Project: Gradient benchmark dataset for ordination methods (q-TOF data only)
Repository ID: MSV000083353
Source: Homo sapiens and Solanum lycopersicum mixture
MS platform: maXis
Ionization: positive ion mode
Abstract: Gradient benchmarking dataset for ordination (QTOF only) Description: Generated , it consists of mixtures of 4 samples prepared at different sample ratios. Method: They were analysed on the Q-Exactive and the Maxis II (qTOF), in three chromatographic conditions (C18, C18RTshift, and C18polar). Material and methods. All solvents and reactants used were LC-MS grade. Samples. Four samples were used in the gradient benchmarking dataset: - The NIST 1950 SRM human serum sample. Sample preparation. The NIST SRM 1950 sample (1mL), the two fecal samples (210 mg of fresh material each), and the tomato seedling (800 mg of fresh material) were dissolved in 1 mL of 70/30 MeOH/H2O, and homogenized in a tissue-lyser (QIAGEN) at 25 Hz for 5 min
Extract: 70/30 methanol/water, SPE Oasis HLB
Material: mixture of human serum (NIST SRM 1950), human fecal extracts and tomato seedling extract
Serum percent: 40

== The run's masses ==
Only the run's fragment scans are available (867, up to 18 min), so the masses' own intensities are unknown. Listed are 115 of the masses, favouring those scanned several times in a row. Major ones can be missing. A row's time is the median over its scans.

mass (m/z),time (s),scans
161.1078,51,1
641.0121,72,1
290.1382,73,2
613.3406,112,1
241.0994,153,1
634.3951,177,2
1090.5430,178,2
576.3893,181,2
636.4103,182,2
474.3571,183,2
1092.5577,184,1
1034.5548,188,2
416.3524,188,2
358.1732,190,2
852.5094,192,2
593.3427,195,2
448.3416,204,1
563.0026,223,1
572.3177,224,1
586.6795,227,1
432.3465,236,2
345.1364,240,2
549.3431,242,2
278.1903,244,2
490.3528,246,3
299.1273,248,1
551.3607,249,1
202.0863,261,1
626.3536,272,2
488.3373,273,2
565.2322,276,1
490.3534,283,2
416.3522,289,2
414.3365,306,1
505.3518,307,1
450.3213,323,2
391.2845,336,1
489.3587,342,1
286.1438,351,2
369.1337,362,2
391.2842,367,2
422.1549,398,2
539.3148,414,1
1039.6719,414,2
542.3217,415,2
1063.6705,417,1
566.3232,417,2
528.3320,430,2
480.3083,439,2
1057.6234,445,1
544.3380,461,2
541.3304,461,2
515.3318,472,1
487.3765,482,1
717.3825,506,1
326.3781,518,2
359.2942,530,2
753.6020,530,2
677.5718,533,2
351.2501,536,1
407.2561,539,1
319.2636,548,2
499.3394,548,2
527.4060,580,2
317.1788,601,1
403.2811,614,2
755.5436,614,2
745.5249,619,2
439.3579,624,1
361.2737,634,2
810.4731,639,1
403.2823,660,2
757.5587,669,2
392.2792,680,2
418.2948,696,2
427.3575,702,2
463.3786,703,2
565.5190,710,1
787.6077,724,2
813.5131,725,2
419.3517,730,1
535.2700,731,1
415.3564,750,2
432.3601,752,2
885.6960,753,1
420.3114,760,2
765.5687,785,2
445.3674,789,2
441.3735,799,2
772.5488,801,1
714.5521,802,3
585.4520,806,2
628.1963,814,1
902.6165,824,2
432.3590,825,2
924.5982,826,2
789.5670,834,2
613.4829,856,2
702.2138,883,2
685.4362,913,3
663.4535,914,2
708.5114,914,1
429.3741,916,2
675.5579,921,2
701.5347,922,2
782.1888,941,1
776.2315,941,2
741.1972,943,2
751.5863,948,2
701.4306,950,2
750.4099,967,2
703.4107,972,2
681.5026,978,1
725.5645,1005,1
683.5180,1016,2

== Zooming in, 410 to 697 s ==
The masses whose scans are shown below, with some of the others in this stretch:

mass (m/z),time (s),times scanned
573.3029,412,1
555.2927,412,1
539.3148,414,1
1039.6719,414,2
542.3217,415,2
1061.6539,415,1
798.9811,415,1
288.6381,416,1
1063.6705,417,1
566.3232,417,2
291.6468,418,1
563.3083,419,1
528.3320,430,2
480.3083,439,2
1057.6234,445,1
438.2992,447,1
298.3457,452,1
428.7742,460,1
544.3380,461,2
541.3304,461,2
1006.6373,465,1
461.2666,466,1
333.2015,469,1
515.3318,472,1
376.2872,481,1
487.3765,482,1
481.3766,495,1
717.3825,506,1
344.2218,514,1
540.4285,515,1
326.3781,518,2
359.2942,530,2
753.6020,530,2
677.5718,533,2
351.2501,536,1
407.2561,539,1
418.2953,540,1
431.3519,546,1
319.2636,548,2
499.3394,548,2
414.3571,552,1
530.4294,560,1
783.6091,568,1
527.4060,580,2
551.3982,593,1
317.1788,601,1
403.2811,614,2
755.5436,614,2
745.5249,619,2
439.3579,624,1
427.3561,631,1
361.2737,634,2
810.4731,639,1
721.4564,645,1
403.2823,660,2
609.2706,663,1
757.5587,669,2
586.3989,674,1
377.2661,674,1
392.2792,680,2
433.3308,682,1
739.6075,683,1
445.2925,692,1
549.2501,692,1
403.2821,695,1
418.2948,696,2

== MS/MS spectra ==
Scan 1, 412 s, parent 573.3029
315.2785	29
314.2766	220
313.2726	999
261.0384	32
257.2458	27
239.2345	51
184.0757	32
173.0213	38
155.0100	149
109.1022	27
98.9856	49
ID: Likely the lipid LPI 16:0 (C25H49O12P, [M+H]+). Estimated probability 0.90.
Annotated peaks:
313.2726 C19H37O3+
155.0100 C3H8O5P+

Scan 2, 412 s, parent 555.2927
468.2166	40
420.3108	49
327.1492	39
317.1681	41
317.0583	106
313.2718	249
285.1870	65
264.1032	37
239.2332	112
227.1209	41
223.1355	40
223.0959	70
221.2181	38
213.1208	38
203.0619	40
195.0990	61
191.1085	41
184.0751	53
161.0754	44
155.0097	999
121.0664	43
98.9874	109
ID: Likely the lipid LPI 16:0 (C25H49O12P, [M+H-H2O]+). A better scan would help confirm this. Estimated probability 0.70.
Annotated peaks:
223.0959 C12H15O4+
155.0097 C3H8O5P+

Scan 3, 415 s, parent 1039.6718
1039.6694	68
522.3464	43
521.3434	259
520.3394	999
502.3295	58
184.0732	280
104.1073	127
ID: Best ion formula, uncertain: C52H101N2O14P2+. Much of the strong signal is not assigned to this ion.

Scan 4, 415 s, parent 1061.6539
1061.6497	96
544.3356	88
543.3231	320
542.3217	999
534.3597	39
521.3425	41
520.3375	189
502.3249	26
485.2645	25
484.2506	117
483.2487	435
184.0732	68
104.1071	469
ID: Best ion formula, uncertain: C52H100N2NaO14P2+. Much of the strong signal is not assigned to this ion.

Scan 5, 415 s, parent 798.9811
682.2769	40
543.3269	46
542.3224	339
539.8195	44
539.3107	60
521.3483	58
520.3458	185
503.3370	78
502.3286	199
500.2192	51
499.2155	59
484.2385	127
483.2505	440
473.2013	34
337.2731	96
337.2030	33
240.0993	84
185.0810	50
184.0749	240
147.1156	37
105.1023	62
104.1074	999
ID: Small ions: 105.1023 C4H13N2O+, 104.1074 C5H14NO+. Commonly read as 104.1074 (choline), though other structures fit.

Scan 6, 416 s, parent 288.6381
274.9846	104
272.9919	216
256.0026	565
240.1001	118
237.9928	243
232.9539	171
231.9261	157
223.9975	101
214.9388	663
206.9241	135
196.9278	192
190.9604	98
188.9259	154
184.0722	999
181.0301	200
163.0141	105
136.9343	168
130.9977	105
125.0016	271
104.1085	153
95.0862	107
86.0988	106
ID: No annotation.

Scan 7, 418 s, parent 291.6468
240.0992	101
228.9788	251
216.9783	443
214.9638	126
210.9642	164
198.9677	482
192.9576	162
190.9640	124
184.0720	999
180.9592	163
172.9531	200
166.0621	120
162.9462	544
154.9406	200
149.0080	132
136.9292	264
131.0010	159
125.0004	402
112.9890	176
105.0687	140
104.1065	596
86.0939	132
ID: Unknown.

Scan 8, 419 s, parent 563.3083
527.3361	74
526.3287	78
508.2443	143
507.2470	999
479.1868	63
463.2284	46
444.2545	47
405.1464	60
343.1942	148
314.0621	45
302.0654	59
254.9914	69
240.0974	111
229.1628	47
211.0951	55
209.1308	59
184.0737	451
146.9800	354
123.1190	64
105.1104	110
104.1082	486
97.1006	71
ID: Neutral losses: C4H8 to 507.2470. Small ions: 97.1006 C7H13+.

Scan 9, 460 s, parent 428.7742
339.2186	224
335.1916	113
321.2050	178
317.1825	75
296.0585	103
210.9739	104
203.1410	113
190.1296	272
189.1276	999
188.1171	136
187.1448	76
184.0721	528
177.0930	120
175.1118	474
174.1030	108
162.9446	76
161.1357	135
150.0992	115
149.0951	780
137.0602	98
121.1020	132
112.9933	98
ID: Small ions: 121.1020 C9H13+.

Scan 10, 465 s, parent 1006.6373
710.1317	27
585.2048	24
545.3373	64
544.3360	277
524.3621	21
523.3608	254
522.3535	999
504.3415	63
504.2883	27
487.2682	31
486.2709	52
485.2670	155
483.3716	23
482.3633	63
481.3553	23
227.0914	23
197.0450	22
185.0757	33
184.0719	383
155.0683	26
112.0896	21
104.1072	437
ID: Best ion formula, uncertain: C48H98NO16P2+. This ion alone may not settle the call. Much of the strong signal is not assigned to this ion.

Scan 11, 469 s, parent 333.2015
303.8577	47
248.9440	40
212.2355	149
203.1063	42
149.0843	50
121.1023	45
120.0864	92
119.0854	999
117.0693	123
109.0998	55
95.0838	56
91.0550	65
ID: Ion C18H30NaO4+, likely [M+Na]+ of C18H30O4; structure open. Estimated probability 0.88.
Annotated peaks:
119.0854 C9H11+
117.0693 C9H9+
91.0550 C7H7+

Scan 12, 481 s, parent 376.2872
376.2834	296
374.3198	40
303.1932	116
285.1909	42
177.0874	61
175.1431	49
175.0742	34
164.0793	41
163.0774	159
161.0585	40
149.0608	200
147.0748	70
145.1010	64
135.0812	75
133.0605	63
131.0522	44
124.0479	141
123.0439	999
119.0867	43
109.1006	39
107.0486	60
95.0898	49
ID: Small ions: 145.1010 C11H13+, 135.0812 C9H11O+. Ranked ion formulas (unconfirmed): C20H42NO3S+, score 0.08.

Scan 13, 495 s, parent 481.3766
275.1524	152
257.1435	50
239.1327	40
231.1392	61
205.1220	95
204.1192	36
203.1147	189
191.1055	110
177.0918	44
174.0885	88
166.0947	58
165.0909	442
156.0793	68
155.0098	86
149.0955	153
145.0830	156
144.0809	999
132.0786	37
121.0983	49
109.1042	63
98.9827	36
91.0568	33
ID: Best ion formula, uncertain: C31H49N2O2+. A better scan would help confirm this. Estimated probability 0.71.
Annotated peaks:
231.1392 C15H19O2+
205.1220 C13H17O2+
177.0918 C11H13O2+
165.0909 C10H13O2+
149.0955 C10H13O+
144.0809 C10H10N+

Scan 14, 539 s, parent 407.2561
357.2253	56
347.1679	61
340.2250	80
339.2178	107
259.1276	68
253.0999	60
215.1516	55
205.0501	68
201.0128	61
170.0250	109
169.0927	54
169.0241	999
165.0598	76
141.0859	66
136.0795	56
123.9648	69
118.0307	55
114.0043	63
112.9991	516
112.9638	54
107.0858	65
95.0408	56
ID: Best ion formula, uncertain: C20H40O6P+. A better scan would help confirm this. Much of the strong signal is not assigned to this ion.

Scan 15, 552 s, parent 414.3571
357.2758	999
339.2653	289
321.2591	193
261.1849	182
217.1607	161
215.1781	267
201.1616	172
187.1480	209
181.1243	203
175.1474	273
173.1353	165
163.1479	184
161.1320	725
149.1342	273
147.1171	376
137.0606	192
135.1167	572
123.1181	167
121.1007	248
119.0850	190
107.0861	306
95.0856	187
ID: Small ions: 163.1479 C12H19+, 161.1320 C12H17+, 147.1171 C11H15+, 137.0606 C8H9O2+, 135.1167 C10H15+, 121.1007 C9H13+, 119.0850 C9H11+, 107.0861 C8H11+, 95.0856 C7H11+.

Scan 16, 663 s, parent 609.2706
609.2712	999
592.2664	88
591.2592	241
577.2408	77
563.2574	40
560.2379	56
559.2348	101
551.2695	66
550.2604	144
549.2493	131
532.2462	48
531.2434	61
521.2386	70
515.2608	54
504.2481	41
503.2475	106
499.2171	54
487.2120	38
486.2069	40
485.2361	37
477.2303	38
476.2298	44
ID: Best ion formula, uncertain: C35H37N4O6+. Estimated probability 0.54. Likely class: Tetrapyrroles and derivatives.
Annotated peaks:
609.2712 precursor
592.2664 C35H36N4O5+•
591.2592 C35H35N4O5+ loss of H2O
559.2348 C34H31N4O4+
549.2493 C33H33N4O4+ loss of C2H4O2
521.2386 C28H33N4O6+ loss of C7H4
503.2475 C34H33NO3+•
499.2171 C34H29NO3+•
486.2069 C33H28NO3+
485.2361 C32H29N4O+
477.2303 C30H29N4O2+
476.2298 C28H32N2O5+•

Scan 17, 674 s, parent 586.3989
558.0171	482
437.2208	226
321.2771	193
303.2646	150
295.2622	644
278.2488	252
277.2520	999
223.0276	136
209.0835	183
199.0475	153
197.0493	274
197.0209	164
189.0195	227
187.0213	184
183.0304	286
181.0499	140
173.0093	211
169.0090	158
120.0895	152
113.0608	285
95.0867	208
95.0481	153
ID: No confident match or formula.

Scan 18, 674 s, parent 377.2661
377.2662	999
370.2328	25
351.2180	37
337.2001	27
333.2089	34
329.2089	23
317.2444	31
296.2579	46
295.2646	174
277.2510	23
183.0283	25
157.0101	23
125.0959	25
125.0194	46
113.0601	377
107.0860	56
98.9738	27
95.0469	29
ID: Best ion formula, uncertain: C21H38NaO4+. Estimated probability 0.56.
Candidates for C21H38O4 [M+Na]+, with the chance of each:
CCCCCCC=CCCCCCCCC(=O)CC(O)COC(C)=O (in silico) 13%
something else 87%
Annotated peaks:
377.2662 precursor
317.2444 C19H34NaO2+ loss of C2H4O2
295.2646 C19H35O2+ loss of C2H3NaO2
125.0959 C8H13O+
113.0601 C6H9O2+
107.0860 C8H11+
95.0469 C4H8NaO+

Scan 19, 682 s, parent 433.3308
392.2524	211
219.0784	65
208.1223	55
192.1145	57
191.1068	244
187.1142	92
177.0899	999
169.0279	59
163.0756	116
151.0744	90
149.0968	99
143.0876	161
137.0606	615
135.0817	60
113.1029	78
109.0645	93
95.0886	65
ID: Best ion formula, uncertain: C27H45O4+. A better scan would help confirm this.

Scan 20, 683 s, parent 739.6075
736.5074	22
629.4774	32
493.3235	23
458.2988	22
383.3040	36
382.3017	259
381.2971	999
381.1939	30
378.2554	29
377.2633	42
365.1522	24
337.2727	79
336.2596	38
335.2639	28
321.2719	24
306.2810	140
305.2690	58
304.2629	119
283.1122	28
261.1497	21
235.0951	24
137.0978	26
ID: Best ion formula, uncertain: C42H84NaO8+. Estimated probability 0.88.
Annotated peaks:
381.2971 C21H42NaO4+

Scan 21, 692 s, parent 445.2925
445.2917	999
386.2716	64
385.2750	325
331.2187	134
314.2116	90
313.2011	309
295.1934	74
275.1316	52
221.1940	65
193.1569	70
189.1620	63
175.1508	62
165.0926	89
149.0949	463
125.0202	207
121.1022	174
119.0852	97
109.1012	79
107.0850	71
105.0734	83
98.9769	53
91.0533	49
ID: Small ions: 119.0852 C9H11+, 109.1012 C8H13+, 107.0850 C8H11+, 91.0533 C7H7+.

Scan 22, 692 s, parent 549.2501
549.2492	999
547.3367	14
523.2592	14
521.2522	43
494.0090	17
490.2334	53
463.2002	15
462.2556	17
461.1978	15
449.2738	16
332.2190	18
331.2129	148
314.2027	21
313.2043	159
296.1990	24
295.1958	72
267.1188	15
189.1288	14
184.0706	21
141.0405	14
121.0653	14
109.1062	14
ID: Small ions: 121.0653 C8H9O+.

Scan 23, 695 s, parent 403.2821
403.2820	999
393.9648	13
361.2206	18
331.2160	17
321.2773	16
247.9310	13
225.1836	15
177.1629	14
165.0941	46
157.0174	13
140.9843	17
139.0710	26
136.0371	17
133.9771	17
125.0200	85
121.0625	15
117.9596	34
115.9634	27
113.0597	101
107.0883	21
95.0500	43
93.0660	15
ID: Small ions: 95.0500 C6H7O+.

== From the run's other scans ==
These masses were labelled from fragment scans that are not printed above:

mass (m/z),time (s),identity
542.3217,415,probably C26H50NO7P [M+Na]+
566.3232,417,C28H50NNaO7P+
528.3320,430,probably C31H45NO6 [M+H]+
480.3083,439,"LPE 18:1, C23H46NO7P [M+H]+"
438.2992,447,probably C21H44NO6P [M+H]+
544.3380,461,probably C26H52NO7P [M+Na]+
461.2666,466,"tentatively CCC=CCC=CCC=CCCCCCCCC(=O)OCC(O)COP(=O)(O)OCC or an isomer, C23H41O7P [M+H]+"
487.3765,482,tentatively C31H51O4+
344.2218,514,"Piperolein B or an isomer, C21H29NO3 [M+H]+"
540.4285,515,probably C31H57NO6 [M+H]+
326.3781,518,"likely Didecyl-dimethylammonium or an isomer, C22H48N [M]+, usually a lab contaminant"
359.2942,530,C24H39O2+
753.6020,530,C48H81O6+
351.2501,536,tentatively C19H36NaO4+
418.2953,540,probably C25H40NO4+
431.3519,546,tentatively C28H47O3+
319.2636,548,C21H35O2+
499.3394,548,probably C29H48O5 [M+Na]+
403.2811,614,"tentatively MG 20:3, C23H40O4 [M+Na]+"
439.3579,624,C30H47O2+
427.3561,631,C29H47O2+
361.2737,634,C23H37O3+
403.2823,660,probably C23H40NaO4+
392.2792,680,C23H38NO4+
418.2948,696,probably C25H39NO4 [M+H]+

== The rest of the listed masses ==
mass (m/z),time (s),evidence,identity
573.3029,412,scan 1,"likely LPI 16:0, C25H49O12P [M+H]+"
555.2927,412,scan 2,"likely LPI 16:0, C25H49O12P [M+H-H2O]+"
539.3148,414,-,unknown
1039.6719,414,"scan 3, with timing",probably [2M+H]+ of the molecule that gives 542.3217 (C26H50NO7P)
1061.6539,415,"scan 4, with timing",probably [2M+Na]+ of the molecule that gives 542.3217 (C26H50NO7P)
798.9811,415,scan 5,unknown
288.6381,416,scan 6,unknown
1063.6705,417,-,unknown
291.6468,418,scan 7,unknown
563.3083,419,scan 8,unknown
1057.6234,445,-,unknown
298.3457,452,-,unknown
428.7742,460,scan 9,unknown
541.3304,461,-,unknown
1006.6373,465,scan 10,tentatively C48H98NO16P2+ (the spectrum may be mixed)
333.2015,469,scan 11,probably C18H30O4 [M+Na]+
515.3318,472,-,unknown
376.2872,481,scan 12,unknown
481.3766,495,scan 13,tentatively C31H49N2O2+
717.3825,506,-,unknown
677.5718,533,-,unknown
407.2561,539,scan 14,tentatively C20H40O6P+ (the spectrum may be mixed)
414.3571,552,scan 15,unknown
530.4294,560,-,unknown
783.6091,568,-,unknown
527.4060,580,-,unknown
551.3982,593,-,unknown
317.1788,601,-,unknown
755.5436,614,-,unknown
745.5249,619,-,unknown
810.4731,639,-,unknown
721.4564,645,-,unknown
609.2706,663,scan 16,tentatively C35H37N4O6+
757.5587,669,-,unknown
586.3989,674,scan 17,unknown
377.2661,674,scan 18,tentatively C21H38NaO4+
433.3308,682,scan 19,tentatively C27H45O4+
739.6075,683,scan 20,tentatively C42H84NaO8+
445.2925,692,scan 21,unknown
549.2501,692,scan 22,unknown
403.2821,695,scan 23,unknown

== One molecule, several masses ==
- At 415 s, 3 masses probably come from one molecule, C26H50NO7P: 542.3217 [M+Na]+, 1039.6719 [2M+H]+ and 1061.6539 [2M+Na]+.